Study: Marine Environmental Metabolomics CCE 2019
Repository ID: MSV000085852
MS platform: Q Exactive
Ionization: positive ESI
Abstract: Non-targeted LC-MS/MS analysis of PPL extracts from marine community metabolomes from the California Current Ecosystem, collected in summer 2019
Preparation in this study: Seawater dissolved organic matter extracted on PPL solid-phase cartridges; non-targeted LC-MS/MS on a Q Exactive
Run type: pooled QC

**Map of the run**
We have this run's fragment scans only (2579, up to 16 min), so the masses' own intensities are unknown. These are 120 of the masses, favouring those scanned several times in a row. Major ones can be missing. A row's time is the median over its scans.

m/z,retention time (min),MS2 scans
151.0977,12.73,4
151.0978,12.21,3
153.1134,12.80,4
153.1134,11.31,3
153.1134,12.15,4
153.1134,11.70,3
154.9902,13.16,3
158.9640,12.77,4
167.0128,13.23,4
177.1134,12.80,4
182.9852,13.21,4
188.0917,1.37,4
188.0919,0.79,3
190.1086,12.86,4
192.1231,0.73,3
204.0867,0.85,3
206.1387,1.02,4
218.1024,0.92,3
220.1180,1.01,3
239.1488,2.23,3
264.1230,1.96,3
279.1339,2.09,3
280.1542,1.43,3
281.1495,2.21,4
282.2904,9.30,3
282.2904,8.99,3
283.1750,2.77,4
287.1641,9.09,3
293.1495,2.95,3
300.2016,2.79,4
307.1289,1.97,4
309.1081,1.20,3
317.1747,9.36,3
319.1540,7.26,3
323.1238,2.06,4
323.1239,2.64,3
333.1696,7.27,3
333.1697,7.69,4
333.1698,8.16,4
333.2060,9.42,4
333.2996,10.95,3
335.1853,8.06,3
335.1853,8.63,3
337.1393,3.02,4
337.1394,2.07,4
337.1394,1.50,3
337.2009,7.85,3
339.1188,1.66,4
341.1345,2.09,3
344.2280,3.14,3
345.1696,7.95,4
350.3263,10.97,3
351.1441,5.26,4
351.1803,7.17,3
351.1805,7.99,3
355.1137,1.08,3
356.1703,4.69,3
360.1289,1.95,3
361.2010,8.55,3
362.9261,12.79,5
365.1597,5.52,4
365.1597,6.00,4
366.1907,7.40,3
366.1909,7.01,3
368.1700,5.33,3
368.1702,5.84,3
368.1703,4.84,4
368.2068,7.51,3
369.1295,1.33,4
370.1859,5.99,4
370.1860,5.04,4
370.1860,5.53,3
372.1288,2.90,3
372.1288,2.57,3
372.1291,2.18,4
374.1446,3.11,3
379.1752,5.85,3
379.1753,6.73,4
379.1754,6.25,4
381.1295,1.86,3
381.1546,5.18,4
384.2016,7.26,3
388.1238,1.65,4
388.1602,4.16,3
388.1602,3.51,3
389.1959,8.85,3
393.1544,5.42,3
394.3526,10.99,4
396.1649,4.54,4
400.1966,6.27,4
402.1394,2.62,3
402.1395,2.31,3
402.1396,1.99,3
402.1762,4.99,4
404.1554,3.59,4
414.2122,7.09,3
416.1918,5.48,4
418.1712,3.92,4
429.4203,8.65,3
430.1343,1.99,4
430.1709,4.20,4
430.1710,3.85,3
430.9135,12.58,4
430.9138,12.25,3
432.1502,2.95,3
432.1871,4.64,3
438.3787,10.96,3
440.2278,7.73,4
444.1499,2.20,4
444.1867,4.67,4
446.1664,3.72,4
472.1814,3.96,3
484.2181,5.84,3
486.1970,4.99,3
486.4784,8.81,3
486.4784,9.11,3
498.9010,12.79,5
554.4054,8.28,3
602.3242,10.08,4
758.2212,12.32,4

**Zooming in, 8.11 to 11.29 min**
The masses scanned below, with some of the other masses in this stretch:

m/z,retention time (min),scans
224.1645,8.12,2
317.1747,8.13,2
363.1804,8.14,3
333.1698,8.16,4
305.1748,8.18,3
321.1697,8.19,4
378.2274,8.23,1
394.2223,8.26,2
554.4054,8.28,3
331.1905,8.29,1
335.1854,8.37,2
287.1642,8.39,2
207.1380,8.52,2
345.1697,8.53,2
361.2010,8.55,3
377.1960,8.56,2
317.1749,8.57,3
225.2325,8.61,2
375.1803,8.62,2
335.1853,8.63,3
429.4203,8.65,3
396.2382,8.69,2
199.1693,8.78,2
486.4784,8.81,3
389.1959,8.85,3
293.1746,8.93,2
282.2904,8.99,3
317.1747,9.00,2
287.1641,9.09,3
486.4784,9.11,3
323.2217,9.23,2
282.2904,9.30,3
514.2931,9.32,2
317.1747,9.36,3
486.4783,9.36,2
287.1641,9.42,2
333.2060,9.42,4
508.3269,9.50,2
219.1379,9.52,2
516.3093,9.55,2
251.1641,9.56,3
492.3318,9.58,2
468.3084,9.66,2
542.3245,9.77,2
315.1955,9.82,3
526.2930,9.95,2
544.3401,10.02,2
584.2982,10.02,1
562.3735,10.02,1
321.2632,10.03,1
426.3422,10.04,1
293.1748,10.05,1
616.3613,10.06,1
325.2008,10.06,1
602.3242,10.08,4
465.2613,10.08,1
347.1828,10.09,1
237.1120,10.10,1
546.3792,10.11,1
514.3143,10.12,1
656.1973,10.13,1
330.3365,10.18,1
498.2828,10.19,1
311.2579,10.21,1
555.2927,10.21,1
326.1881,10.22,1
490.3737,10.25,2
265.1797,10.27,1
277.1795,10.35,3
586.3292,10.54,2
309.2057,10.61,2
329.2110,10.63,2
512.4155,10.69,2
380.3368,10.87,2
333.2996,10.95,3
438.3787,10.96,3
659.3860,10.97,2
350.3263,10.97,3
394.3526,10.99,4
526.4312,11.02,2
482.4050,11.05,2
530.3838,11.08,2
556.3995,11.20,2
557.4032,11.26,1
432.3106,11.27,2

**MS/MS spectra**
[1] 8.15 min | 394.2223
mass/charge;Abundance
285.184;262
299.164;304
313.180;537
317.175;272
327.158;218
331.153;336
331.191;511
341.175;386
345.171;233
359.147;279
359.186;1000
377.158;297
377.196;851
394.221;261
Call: Likely formula C21H28O6 ([M+NH4]+, ion C21H32NO6+).

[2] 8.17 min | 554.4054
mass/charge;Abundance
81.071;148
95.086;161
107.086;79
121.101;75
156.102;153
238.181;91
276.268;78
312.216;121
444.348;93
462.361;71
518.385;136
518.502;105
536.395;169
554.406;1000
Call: Likely formula C31H55NO7 ([M+H]+, ion C31H56NO7+).

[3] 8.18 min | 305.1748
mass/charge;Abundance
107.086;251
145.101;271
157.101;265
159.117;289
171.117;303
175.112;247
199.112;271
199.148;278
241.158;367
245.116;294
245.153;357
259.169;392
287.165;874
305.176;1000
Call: Ion formula C18H25O4+; adduct and structure open.

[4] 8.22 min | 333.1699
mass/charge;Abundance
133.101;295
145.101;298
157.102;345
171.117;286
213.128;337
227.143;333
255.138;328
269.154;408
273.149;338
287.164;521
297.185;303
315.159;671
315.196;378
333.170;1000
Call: Ion formula C19H25O5+; adduct and structure open.

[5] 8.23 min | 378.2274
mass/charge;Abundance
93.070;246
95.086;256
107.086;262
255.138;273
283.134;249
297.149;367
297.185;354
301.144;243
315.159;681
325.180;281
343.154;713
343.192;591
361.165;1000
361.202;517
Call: Likely formula C21H28O5 ([M+NH4]+, ion C21H32NO5+).

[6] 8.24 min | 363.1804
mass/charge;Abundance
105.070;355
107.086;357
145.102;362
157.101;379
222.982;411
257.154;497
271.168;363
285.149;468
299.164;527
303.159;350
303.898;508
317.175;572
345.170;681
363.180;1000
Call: Ion formula C20H27O6+; adduct and structure open.

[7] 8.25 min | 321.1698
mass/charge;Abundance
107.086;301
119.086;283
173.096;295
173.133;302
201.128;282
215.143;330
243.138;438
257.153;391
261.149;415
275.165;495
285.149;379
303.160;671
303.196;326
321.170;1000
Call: Likely formula C18H24O5 ([M+H]+, ion C18H25O5+).

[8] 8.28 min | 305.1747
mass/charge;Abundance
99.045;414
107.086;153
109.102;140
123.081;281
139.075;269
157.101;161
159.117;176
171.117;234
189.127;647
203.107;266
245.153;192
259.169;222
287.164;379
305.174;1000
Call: Ion formula C18H25O4+; adduct and structure open.

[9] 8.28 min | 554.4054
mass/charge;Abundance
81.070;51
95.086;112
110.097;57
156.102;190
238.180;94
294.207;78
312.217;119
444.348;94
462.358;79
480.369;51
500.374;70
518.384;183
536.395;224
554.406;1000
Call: Likely formula C31H55NO7 ([M+H]+, ion C31H56NO7+).

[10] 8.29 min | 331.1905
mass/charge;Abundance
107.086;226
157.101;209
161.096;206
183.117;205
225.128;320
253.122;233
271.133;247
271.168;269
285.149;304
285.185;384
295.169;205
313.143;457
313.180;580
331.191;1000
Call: Ion formula C20H27O4+; adduct and structure open.

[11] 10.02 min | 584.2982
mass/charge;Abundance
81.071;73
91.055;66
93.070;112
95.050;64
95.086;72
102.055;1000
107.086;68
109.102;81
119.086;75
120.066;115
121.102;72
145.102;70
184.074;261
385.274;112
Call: Ion formula probably C29H47NO9P+. This scan alone may not settle the call.

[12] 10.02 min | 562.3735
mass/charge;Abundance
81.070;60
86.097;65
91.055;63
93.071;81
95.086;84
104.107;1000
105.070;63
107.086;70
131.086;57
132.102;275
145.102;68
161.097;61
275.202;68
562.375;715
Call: [M+H]+ of C32H51NO7; a weak lead is LDGCC 22:6, CCC=CCC=CCC=CCC=CCC=CCC=CCCC(=O)OCC(O)COC(OCC[N+](C)(C)C)C(=O)[O-] or something close to it.

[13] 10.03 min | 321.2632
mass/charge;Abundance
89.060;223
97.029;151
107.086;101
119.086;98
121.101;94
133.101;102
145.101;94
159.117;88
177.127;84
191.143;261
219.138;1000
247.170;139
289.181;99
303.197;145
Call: Ion formula C17H37O5+; adduct and structure open. This scan alone may not settle the call. Much of the strong signal is not assigned to this ion.

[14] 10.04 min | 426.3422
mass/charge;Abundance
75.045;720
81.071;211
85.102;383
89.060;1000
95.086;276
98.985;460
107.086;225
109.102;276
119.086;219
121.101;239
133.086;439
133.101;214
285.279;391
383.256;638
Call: Likely formula C21H44O7 ([M+NH4]+, ion C21H48NO7+). Likely class: Organooxygen compounds. This scan alone may not settle the call.
Ranked candidates for C21H44O7 [M+NH4]+: 0.18 CCCCCCCCCOCCOCCOCCOCCOCCOCCO | 0.82 something else

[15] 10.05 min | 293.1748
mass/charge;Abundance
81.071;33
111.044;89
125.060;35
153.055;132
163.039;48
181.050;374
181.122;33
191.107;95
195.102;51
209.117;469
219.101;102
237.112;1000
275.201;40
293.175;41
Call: Likely formula C17H24O4 ([M+H]+, ion C17H25O4+).

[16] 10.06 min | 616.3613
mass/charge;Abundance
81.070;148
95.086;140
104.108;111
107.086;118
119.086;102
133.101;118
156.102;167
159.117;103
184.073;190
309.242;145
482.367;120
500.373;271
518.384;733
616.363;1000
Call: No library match. Formula: undetermined. By mass alone: 156.102 C8H14NO2+, 107.086 C8H11+, 104.108 C5H14NO+, 95.086 C7H11+, 81.070 C6H9+. Possible markers: 104.108 (choline).

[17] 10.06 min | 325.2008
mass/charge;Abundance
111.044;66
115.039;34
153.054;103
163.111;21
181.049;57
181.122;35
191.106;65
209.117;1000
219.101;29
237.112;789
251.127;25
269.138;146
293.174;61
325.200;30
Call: Ion formula C18H29O5+; adduct and structure open. This scan alone may not settle the call.

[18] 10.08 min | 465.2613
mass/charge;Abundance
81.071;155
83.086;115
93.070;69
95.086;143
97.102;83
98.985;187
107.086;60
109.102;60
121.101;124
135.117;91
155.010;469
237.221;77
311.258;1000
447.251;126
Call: Ion formula probably C22H42O8P+.

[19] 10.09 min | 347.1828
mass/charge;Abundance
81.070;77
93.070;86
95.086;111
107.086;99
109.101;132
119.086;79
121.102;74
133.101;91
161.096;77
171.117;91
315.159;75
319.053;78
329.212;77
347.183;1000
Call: Ion formula probably C18H28NaO5+.

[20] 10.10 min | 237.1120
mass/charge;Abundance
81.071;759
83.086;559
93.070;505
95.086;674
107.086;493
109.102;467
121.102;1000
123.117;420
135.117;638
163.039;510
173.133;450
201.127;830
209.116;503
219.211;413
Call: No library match. Formula: undetermined. By mass alone: 135.117 C10H15+, 121.102 C9H13+, 95.086 C7H11+, 83.086 C6H11+, 81.071 C6H9+.

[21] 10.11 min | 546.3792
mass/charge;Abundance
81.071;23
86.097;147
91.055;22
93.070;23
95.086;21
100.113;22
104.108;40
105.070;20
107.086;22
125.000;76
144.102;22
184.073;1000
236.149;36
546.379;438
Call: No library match. Tentative formulas, best first: C32H52NO6+, score 0.85. By mass alone: 86.097 C5H12N+.

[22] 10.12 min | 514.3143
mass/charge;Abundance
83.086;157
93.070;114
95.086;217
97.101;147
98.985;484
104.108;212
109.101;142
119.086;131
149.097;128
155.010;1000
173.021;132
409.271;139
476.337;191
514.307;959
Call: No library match. Tentative formulas, best first: C23H49NO9P+, score 0.17. By mass alone: 109.101 C8H13+, 104.108 C5H14NO+, 97.101 C7H13+, 95.086 C7H11+, 83.086 C6H11+. Possible markers: 104.108 (choline).

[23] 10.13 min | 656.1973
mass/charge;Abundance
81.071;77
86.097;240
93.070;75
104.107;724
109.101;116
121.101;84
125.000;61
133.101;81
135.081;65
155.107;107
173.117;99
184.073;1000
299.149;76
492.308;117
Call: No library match. Tentative formulas, best first: C32H34NO14+, score 0.78. By mass alone: 121.101 C9H13+, 109.101 C8H13+, 104.107 C5H14NO+, 86.097 C5H12N+, 81.071 C6H9+. Possible markers: 104.107 (choline).

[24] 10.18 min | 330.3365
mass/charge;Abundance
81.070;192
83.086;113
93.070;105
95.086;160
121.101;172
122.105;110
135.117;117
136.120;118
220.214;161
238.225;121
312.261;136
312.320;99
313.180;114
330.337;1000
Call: Ion formula probably C20H44NO2+.

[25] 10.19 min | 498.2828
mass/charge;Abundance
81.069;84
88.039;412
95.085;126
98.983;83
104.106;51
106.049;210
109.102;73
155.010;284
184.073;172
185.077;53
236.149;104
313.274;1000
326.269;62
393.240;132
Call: Ion formula C22H45NO9P+; adduct and structure open. This scan alone may not settle the call.

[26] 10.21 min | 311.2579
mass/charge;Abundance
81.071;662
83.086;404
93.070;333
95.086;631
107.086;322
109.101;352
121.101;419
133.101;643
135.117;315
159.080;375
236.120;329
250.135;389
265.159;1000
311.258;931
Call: Ion formula C19H35O3+; adduct and structure open.

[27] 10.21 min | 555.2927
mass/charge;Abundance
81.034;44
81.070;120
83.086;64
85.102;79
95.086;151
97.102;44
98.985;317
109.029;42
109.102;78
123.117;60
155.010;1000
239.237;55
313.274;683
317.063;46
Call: Probably LPI 16:0, C25H49O12P, as [M+H-H2O]+.

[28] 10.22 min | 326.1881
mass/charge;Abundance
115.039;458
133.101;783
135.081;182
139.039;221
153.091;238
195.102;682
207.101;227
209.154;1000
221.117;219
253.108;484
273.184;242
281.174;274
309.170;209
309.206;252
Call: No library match. Formula: undetermined. By mass alone: 135.081 C9H11O+, 115.039 C5H7O3+.

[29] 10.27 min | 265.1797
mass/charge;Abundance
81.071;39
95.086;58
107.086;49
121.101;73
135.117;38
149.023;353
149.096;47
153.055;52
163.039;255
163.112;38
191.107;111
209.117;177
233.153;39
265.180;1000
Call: Ion formula C16H25O3+; adduct and structure open.

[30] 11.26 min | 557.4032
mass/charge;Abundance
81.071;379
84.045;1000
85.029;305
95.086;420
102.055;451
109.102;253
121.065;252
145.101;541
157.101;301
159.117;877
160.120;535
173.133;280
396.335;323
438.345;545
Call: Likely formula C34H53NO5 ([M+H]+, ion C34H54NO5+). The selected precursor is its M+1 isotope peak.

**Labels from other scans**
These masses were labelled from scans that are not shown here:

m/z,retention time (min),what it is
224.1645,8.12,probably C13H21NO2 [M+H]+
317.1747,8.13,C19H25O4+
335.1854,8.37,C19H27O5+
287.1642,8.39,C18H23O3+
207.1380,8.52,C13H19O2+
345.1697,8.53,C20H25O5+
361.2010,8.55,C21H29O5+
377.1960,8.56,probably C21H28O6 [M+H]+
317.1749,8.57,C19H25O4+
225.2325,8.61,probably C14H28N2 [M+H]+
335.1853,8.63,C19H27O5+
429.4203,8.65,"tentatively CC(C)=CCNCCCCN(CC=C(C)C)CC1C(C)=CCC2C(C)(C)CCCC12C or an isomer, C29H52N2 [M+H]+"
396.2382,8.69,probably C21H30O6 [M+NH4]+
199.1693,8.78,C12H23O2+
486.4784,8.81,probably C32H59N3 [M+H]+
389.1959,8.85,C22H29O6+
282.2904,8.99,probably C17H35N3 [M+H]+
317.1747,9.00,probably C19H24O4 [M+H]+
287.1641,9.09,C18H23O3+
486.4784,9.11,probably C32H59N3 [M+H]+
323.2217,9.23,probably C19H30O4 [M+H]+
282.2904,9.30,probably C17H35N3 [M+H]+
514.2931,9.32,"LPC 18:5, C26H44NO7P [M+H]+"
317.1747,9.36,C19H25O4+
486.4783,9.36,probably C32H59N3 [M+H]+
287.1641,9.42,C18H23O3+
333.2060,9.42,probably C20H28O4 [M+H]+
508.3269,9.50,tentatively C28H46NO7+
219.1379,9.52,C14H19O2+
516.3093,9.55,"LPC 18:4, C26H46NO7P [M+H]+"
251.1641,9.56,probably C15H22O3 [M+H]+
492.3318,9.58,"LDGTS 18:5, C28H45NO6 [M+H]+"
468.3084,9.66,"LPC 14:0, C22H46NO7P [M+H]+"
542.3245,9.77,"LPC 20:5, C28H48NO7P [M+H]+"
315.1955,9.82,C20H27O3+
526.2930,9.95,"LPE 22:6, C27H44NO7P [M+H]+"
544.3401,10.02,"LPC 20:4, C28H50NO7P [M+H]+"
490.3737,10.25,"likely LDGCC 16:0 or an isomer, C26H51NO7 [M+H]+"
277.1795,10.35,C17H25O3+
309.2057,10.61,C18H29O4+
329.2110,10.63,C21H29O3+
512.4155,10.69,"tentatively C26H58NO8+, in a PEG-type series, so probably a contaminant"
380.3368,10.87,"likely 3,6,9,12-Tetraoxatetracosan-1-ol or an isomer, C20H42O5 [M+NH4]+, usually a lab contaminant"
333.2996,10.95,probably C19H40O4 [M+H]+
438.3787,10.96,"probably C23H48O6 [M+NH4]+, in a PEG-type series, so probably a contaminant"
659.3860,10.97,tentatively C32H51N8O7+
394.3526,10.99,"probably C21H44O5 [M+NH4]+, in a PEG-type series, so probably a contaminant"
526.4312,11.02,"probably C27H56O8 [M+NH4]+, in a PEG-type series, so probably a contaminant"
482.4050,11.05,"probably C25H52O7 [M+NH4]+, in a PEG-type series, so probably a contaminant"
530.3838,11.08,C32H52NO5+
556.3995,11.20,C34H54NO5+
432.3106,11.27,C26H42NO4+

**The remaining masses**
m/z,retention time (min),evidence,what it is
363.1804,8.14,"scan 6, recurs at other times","C20H27O6+ (perhaps background, or a peak's tail)"
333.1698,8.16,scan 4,C19H25O5+
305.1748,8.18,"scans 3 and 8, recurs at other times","C18H25O4+ (perhaps background, or a peak's tail)"
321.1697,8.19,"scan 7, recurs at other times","probably C18H24O5 [M+H]+ (perhaps background, or a peak's tail)"
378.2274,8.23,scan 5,probably C21H28O5 [M+NH4]+
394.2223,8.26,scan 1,probably C21H28O6 [M+NH4]+
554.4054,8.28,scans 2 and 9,probably C31H55NO7 [M+H]+
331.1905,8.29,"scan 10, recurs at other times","C20H27O4+ (perhaps background, or a peak's tail)"
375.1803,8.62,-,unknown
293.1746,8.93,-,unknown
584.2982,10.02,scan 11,tentatively C29H47NO9P+
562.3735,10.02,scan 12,"tentatively LDGCC 22:6 or an isomer, C32H51NO7 [M+H]+"
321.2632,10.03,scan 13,probably C17H37O5+ (the spectrum may be mixed)
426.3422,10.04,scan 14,probably C21H44O7 [M+NH4]+
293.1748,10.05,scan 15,probably C17H24O4 [M+H]+
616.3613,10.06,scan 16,unknown
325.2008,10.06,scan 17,probably C18H29O5+
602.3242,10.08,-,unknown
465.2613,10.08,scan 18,tentatively C22H42O8P+
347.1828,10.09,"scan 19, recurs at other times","tentatively C18H28NaO5+ (perhaps background, or a peak's tail)"
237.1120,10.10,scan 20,unknown
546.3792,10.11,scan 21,unknown
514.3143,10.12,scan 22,unknown
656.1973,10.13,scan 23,unknown
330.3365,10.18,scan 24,tentatively C20H44NO2+
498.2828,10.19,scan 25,probably C22H45NO9P+
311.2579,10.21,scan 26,C19H35O3+
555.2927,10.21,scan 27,"likely LPI 16:0, C25H49O12P [M+H-H2O]+"
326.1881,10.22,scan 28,unknown
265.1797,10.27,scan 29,probably C16H25O3+
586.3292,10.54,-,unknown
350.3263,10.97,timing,probably [M+NH4]+ of the molecule that gives 333.2996 (C19H40O4)
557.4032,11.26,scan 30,perhaps an isotope peak of C34H54NO5+

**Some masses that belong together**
- At 10.95 min, 2 masses probably come from one molecule, C19H40O4: 333.2996 [M+H]+ and 350.3263 [M+NH4]+.